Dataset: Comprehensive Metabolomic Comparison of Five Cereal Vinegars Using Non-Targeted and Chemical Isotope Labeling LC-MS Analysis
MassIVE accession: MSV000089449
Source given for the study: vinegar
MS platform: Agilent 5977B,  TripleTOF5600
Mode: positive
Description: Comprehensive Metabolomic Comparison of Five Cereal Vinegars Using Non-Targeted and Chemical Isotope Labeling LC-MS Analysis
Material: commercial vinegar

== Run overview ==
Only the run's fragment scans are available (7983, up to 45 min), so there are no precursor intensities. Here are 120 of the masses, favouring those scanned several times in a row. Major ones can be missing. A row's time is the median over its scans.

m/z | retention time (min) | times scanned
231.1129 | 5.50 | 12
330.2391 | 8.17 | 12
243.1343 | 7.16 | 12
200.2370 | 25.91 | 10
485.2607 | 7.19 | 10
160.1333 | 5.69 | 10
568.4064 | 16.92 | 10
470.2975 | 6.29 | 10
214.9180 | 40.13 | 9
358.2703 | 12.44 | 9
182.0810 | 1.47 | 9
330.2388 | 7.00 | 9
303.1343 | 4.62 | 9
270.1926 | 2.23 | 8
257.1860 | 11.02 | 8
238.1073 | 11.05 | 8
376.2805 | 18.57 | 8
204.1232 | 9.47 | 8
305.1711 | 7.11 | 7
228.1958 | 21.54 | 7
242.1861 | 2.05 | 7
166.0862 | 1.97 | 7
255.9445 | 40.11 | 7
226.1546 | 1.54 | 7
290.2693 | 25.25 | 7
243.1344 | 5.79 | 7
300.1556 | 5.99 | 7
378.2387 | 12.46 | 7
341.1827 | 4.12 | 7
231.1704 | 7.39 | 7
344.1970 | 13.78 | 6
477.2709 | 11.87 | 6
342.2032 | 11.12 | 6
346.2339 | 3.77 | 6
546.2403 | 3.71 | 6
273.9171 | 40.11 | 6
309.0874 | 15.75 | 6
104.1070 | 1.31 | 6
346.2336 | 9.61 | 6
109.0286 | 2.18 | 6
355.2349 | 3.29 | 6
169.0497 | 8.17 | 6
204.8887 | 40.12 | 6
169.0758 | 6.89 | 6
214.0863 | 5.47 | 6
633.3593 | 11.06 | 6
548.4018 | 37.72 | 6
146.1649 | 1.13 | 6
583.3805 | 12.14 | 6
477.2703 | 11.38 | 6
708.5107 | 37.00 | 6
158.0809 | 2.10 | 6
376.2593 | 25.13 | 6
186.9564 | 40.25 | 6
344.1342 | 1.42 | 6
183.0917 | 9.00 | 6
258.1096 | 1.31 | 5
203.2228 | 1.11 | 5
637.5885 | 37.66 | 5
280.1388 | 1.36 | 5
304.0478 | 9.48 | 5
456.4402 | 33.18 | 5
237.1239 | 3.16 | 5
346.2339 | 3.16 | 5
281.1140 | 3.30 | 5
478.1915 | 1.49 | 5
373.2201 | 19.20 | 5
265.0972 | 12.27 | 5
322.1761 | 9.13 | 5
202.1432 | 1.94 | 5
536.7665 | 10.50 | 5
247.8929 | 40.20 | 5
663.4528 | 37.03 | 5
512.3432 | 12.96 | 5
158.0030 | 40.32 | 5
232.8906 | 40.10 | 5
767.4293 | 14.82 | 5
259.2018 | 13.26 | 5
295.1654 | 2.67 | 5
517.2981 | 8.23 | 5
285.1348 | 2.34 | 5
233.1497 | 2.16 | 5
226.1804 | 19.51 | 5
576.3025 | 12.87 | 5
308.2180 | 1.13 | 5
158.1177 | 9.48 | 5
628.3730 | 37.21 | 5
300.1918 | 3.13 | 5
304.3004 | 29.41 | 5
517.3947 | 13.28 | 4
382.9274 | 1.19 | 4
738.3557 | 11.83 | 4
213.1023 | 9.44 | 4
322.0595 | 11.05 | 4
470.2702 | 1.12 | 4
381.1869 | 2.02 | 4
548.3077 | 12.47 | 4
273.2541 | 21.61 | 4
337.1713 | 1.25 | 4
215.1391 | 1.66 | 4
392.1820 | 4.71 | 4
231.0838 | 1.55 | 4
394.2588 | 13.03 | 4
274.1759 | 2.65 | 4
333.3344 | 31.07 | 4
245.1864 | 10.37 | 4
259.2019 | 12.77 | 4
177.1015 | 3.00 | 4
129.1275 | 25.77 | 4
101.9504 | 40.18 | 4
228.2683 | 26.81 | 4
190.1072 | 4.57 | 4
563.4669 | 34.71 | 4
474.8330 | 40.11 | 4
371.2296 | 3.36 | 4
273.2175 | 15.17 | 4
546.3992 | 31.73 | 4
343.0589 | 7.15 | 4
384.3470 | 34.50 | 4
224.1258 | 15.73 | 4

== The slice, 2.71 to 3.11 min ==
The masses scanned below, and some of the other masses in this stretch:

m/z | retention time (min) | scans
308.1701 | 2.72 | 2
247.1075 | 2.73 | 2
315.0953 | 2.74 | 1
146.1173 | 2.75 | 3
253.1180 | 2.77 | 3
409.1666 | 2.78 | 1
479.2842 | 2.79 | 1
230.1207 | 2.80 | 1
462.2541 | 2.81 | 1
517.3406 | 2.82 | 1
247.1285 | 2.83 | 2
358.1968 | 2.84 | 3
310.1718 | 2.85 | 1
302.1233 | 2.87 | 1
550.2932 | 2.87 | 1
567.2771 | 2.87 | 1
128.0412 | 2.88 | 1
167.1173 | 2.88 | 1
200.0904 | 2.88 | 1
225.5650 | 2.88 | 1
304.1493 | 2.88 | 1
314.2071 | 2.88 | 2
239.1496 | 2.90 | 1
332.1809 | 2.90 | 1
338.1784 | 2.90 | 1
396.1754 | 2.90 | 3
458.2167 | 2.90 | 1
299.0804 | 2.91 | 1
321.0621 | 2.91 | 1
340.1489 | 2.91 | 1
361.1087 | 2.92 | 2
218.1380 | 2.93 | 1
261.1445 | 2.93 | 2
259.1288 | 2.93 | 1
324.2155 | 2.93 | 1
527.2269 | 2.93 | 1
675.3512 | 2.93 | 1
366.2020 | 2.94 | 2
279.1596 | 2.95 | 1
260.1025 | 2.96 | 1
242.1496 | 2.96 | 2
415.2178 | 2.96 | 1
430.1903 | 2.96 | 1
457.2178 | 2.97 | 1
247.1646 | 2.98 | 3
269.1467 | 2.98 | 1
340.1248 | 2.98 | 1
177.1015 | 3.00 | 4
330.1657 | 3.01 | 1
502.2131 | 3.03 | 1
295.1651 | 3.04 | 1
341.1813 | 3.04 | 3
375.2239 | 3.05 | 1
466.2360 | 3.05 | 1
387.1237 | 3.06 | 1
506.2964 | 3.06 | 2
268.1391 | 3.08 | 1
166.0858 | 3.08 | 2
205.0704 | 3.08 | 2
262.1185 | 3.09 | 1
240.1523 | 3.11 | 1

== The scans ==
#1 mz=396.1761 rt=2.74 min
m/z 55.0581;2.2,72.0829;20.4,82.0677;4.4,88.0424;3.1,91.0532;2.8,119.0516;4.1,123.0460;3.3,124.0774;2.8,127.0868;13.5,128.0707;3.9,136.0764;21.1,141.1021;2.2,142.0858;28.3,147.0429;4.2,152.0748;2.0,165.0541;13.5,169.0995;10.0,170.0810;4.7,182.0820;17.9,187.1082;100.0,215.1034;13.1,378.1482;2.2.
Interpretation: [M+H]+ of C18H25N3O7; a weak lead is Asp-Val-Tyr, CC(C)C(NC(=O)C(N)CC(=O)O)C(=O)NC(Cc1ccc(O)cc1)C(=O)O or something close to it. Confidence 0.57. Likely class: Polypeptides.
Annotated peaks: m/z 215.1034 C9H15N2O4+ | m/z 187.1082 C8H15N2O3+ | m/z 182.0820 C9H12NO3+ | m/z 170.0810 C8H12NO3+ | m/z 165.0541 C9H9O3+ | m/z 142.0858 C7H12NO2+ | m/z 136.0764 C8H10NO+ | m/z 127.0868 C6H11N2O+

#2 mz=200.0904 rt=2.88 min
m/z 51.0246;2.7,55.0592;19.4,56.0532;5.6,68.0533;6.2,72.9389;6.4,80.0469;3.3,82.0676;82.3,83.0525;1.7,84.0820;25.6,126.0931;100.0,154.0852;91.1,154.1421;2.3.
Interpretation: Mass differences fit CH2O2 to 154.0852. By mass alone: 84.0820 C5H10N+. Possible markers: 84.0820 (lysine or pipecolate immonium).

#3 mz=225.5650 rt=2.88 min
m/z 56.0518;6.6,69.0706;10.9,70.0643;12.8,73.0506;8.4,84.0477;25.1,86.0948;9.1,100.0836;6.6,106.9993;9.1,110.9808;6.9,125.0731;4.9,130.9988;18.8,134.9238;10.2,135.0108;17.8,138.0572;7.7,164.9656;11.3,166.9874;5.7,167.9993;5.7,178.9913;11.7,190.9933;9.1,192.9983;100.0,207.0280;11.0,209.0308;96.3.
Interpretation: No confident match or formula.

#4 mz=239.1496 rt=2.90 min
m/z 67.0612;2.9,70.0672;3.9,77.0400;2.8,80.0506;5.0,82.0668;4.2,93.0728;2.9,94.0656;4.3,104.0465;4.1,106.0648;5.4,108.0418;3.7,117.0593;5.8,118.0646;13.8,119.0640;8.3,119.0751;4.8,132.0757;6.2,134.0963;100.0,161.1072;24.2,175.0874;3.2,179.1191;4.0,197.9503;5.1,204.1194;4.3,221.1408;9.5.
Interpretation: Composition C11H19N4O2+; not identified further. Confidence 0.93.
Annotated peaks: m/z 179.1191 C10H15N2O+ | m/z 161.1072 C10H13N2+ | m/z 134.0963 C9H12N+ | m/z 118.0646 C8H8N+ | m/z 106.0648 C7H8N+ | m/z 94.0656 C6H8N+ | m/z 80.0506 C5H6N+

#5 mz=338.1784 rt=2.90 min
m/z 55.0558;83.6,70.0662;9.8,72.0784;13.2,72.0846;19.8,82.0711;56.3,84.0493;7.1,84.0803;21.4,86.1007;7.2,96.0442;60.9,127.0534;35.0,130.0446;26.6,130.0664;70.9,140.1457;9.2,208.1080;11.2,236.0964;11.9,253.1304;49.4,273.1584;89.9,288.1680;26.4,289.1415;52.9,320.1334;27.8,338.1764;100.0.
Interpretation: By mass alone: 130.0664 C9H8N+, 84.0803 C5H10N+, 70.0662 C4H8N+. Possible markers: 130.0664 (indole methylene), 84.0803 (lysine or pipecolate immonium).

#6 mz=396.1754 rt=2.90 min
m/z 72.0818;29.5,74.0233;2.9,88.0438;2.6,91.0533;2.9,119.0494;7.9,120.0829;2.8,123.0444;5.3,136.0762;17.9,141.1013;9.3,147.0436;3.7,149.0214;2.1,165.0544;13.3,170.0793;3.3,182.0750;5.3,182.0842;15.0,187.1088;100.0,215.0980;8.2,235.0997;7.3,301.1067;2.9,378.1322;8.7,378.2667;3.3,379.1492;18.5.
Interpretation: [M+H]+ of C18H25N3O7; a weak lead is Asp-Val-Tyr, CC(C)C(NC(=O)C(N)CC(=O)O)C(=O)NC(Cc1ccc(O)cc1)C(=O)O or something close to it. Confidence 0.52.
Annotated peaks: m/z 379.1492 C18H23N2O7+ | m/z 187.1088 C8H15N2O3+ | m/z 182.0842 C12H10N2+• | m/z 165.0544 C9H9O3+ | m/z 136.0762 C8H10NO+ | m/z 123.0444 C7H7O2+ | m/z 119.0494 C8H7O+ | m/z 72.0818 C4H10N+
Candidates for C18H25N3O7 [M+H]+, with the chance of each: Asp-Val-Tyr, CC(C)C(NC(=O)C(N)CC(=O)O)C(=O)NC(Cc1ccc(O)cc1)C(=O)O (40%) | Val-Asp-Tyr, CC(C)C(N)C(=O)NC(CC(=O)O)C(=O)NC(Cc1ccc(O)cc1)C(=O)O (3%) | none of these (57%)

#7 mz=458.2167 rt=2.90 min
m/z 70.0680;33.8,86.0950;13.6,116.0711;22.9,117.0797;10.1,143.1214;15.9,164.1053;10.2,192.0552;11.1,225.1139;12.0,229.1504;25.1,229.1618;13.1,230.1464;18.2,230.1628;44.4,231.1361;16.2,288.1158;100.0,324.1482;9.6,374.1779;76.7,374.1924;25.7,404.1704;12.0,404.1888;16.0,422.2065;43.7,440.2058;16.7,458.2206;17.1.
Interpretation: Mass differences fit H2O to 440.2058. By mass alone: 116.0711 C5H10NO2+.

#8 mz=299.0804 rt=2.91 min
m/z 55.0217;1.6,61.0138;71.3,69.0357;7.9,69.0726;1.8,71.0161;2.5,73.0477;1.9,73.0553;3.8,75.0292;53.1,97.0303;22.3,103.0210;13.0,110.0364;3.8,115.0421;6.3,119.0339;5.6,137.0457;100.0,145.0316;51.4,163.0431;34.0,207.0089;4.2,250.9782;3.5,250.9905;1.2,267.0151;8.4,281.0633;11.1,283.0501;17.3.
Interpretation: [M+H]+ of C11H14N4O4S, probably 5'-Methylthioinosine, CSCC1OC(n2cnc3c(=O)[nH]cnc32)C(O)C1O. Confidence 0.74. Likely class: 5'-deoxyribonucleosides.
Annotated peaks: m/z 283.0501 C10H11N4O4S+ | m/z 163.0431 C6H11O3S+ from *C1OC(CSC)C(O)C1O | m/z 145.0316 C6H9O2S+ | m/z 137.0457 C5H5N4O+ from *n1cnc2c(=O)[nH]cnc21 | m/z 119.0339 C4H7O4+ | m/z 103.0210 C4H7OS+
Candidates for C11H14N4O4S [M+H]+, with the chance of each: 5'-Methylthioinosine, CSCC1OC(n2cnc3c(=O)[nH]cnc32)C(O)C1O (74%) | none of these (26%)

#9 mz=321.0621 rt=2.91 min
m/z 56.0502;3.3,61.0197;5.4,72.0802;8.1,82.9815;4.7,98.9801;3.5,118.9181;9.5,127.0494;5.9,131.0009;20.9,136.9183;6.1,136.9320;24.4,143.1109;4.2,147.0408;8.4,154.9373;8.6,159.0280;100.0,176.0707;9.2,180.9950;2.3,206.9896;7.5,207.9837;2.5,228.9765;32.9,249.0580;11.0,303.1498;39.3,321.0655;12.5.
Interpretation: Comes out with scan 8, and together they fit one molecule, C11H14N4O4S, as [M+H]+ there and [M+Na]+ here. [M+Na]+ of C11H14N4O4S, probably 5'-Methylthioinosine, CSCC1OC(n2cnc3c(=O)[nH]cnc32)C(O)C1O. Confidence 0.71. Likely class: 5'-deoxyribonucleosides. This ion alone may not settle the call.
Annotated peaks: m/z 321.0655 precursor | m/z 249.0580 C11H11N3O2S+• | m/z 176.0707 C10H10NO2+ | m/z 159.0280 C5H4N4NaO+ | m/z 127.0494 C5H7N2O2+ | m/z 72.0802 C4H10N+

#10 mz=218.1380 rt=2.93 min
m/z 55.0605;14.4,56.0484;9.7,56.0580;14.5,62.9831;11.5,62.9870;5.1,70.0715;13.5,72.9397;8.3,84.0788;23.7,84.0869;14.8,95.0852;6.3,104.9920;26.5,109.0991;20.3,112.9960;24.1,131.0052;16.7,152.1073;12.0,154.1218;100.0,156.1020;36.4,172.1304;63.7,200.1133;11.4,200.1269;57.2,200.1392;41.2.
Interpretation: Composition C10H20NO4+; not identified further.

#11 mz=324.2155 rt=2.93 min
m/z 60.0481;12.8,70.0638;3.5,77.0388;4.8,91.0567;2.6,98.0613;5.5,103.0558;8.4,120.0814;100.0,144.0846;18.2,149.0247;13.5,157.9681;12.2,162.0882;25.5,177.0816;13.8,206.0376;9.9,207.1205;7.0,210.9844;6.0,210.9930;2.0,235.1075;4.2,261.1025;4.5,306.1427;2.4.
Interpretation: Best ion formula, uncertain: C18H30NO4+. The call may need more than this one scan. Confidence 0.57.
Annotated peaks: m/z 149.0247 C8H5O3+ | m/z 120.0814 C8H10N+ | m/z 98.0613 C5H8NO+ | m/z 77.0388 C6H5+

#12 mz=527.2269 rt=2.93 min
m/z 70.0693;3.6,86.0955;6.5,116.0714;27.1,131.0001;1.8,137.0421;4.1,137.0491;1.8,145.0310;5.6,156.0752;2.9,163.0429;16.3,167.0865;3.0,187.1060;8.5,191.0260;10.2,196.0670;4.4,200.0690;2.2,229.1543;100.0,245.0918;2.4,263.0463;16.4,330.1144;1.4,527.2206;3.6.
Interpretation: By mass alone: 116.0714 C5H10NO2+, 86.0955 C5H12N+.

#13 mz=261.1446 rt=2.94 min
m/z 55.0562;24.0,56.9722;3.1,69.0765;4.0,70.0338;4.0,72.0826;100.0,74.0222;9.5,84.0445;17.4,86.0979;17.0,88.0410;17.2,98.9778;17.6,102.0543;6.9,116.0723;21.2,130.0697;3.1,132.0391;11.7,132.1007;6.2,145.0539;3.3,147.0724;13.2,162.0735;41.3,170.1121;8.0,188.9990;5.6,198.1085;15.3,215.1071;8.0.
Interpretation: Composition C11H21N2O5+; not identified further. A better scan would help confirm this. Some main peaks are unassigned, so the spectrum may be mixed.

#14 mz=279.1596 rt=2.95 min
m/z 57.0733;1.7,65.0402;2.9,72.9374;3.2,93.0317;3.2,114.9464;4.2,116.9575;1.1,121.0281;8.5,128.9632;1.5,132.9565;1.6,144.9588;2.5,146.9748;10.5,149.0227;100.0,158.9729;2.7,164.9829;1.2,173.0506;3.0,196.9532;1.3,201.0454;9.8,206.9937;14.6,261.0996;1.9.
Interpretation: [M+H]+ of C16H22O4; a weak lead is Dibutyl phthalate, CCCCOC(=O)c1ccccc1C(=O)OCCCC or something close to it. Confidence 0.63. Likely class: Benzene and substituted derivatives.
Annotated peaks: m/z 149.0227 C8H5O3+ | m/z 121.0281 C7H5O2+

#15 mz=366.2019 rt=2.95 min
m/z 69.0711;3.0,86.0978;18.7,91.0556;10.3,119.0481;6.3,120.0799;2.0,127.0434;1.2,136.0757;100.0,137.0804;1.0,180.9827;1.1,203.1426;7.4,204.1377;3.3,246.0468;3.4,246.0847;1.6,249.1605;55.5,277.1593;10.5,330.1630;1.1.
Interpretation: [M+H]+ of C18H27N3O5; a weak lead is Tyr-Leu-Ala, CC(C)CC(NC(=O)C(N)Cc1ccc(O)cc1)C(=O)NC(C)C(=O)O or something close to it. Confidence 0.52.
Annotated peaks: m/z 277.1593 C18H19N3+• | m/z 249.1605 C14H21N2O2+ | m/z 203.1426 C14H19O+ | m/z 136.0757 C8H10NO+ | m/z 91.0556 C7H7+ | m/z 86.0978 C5H12N+
Candidates for C18H27N3O5 [M+H]+, with the chance of each: Tyr-Leu-Ala, CC(C)CC(NC(=O)C(N)Cc1ccc(O)cc1)C(=O)NC(C)C(=O)O (8%) | Tyr-Ile-Ala, CCC(C)C(NC(=O)C(N)Cc1ccc(O)cc1)C(=O)NC(C)C(=O)O (3%) | none of these (89%)

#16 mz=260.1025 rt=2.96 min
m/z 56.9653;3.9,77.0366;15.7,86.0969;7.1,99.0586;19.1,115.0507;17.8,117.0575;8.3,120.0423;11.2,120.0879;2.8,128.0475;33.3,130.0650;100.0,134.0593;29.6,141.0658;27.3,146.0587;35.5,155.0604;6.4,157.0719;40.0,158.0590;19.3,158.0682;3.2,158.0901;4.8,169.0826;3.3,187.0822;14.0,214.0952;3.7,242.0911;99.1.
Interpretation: C13H14N3O3+; most likely C13H13N3O3 as [M+H]+. No structure assigned. Confidence 0.94.
Annotated peaks: m/z 242.0911 C13H12N3O2+ | m/z 155.0604 C10H7N2+ | m/z 141.0658 C6H9N2O2+ | m/z 134.0593 C8H8NO+ | m/z 130.0650 C9H8N+ | m/z 115.0507 C4H7N2O2+
Candidates for C13H13N3O3 [M+H]+, with the chance of each: O=C1NCC(=O)N2C1CC1(O)c3ccccc3NC21 (in silico) (13%) | none of these (87%)

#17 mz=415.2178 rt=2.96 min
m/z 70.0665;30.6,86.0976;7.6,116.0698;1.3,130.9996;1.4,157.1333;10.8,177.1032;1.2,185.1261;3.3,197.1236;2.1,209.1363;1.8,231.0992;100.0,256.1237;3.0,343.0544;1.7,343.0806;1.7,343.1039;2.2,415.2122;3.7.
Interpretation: C18H31N4O7+; most likely C18H30N4O7 as [M+H]+. No structure assigned. Confidence 0.99. Likely class: Polypeptides.
Annotated peaks: m/z 231.0992 C9H15N2O5+ | m/z 157.1333 C8H17N2O+ | m/z 86.0976 C5H12N+

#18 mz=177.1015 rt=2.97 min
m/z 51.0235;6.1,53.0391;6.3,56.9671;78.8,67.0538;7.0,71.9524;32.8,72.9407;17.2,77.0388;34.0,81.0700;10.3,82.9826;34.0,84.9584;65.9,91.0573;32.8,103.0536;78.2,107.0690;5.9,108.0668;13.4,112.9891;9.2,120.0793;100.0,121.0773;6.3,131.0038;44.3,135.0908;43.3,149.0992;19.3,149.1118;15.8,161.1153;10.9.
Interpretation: C10H13N2O+; most likely C10H12N2O as [M+H]+. No structure assigned.

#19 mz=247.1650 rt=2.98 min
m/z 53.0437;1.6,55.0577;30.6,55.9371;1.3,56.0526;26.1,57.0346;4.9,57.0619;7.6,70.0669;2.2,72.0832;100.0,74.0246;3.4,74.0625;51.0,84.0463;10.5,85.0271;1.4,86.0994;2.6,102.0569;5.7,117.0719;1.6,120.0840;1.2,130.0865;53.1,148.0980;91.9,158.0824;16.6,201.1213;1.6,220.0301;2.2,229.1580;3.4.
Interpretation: Best ion formula, uncertain: C11H23N2O4+. The call may need more than this one scan. Some main peaks are unassigned, so the spectrum may be mixed.

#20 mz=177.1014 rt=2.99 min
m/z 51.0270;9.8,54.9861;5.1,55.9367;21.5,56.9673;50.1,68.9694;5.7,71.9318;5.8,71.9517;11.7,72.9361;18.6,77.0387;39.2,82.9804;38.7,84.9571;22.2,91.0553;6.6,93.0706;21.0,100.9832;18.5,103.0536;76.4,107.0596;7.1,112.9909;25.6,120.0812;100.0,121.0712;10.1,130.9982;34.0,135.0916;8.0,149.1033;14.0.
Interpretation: Best ion formula, uncertain: C10H13N2O+. A better scan would help confirm this.

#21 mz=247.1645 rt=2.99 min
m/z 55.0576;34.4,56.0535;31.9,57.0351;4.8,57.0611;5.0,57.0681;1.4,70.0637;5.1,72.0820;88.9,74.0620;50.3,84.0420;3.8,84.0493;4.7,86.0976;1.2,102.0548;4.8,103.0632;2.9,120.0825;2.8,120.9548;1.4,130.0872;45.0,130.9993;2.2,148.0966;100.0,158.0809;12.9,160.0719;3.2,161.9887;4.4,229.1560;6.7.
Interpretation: By mass alone: 148.0966 C6H14NO3+, 130.0872 C6H12NO2+, 72.0820 C4H10N+.

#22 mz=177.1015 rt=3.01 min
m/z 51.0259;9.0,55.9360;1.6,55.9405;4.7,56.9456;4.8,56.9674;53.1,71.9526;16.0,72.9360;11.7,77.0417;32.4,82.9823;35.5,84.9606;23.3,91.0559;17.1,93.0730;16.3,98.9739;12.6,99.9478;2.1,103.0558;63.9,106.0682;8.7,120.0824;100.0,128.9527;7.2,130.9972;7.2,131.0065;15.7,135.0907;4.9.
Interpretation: Best ion formula, uncertain: C10H13N2O+. A better scan would help confirm this. Some main peaks are unassigned, so the spectrum may be mixed.

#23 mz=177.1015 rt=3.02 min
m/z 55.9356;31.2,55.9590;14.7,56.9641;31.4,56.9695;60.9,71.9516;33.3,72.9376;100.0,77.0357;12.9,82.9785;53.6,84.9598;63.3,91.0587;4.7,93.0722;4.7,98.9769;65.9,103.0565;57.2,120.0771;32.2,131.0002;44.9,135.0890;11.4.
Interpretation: Best ion formula, uncertain: C10H13N2O+. A better scan would help confirm this. Some main peaks are unassigned, so the spectrum may be mixed.

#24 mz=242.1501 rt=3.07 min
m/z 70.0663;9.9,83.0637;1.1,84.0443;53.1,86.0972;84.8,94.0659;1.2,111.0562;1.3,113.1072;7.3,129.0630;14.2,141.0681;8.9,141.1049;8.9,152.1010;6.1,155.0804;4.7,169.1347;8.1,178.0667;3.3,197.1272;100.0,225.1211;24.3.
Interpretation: Best ion formula, uncertain: C11H20N3O3+. This ion alone may not settle the call.

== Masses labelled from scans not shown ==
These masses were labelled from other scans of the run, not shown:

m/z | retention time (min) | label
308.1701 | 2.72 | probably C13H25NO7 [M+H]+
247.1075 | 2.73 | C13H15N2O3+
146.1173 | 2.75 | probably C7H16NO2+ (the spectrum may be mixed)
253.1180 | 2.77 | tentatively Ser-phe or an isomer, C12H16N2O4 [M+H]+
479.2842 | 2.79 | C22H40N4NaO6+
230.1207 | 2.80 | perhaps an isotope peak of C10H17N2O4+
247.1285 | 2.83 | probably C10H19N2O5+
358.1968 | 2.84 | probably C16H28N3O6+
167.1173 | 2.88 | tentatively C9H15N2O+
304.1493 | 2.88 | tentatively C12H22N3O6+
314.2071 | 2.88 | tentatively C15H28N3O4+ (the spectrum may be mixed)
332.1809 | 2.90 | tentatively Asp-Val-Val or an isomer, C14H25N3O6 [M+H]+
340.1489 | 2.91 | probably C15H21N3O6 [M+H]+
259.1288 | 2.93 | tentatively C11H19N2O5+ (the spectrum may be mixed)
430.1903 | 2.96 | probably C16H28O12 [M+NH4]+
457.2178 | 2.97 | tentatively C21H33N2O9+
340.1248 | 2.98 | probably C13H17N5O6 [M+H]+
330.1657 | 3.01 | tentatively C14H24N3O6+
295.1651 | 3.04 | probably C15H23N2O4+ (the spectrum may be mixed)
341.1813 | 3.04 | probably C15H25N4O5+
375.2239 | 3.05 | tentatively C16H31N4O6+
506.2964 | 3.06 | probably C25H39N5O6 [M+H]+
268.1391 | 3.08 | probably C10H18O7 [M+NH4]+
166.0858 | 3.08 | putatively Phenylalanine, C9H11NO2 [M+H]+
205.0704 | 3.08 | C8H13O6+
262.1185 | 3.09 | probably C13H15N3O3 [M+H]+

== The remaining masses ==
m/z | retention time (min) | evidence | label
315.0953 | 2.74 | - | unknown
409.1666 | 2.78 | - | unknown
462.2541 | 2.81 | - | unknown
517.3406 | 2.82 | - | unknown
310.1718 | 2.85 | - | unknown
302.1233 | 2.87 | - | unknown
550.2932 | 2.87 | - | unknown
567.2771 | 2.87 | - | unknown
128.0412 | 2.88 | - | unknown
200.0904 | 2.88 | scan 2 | unknown
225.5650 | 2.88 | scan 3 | unknown
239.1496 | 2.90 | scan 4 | C11H19N4O2+
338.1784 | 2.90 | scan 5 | unknown
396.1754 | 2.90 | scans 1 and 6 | tentatively Asp-Val-Tyr or an isomer, C18H25N3O7 [M+H]+
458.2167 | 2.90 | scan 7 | unknown
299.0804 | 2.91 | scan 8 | likely 5'-Methylthioinosine, C11H14N4O4S [M+H]+
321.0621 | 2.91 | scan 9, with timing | probably [M+Na]+ of the molecule that gives 299.0804 (likely 5'-Methylthioinosine)
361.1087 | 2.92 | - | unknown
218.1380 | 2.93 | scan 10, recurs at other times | probably C10H20NO4+ (perhaps background, or a peak's tail)
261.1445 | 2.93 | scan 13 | probably C11H21N2O5+ (the spectrum may be mixed)
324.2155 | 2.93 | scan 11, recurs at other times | tentatively C18H30NO4+ (perhaps background, or a peak's tail)
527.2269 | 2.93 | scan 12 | unknown
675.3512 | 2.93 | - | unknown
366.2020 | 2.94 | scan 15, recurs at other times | tentatively Tyr-Leu-Ala or an isomer, C18H27N3O5 [M+H]+ (perhaps background, or a peak's tail)
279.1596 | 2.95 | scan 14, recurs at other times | tentatively Dibutyl phthalate or an isomer, C16H22O4 [M+H]+, usually a lab contaminant (perhaps background, or a peak's tail)
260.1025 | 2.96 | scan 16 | probably C13H13N3O3 [M+H]+
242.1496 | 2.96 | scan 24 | tentatively C11H20N3O3+
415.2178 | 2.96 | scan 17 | probably C18H30N4O7 [M+H]+
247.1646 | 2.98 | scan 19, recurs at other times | tentatively C11H23N2O4+ (the spectrum may be mixed) (perhaps background, or a peak's tail)
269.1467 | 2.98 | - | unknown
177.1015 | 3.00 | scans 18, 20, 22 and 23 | probably C10H12N2O [M+H]+
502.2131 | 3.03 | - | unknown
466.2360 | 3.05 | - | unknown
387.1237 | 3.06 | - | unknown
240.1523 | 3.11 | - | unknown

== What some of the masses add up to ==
- At 2.91 min, 2 masses probably come from one molecule, likely 5'-Methylthioinosine (C11H14N4O4S): 299.0804 [M+H]+ and 321.0621 [M+Na]+.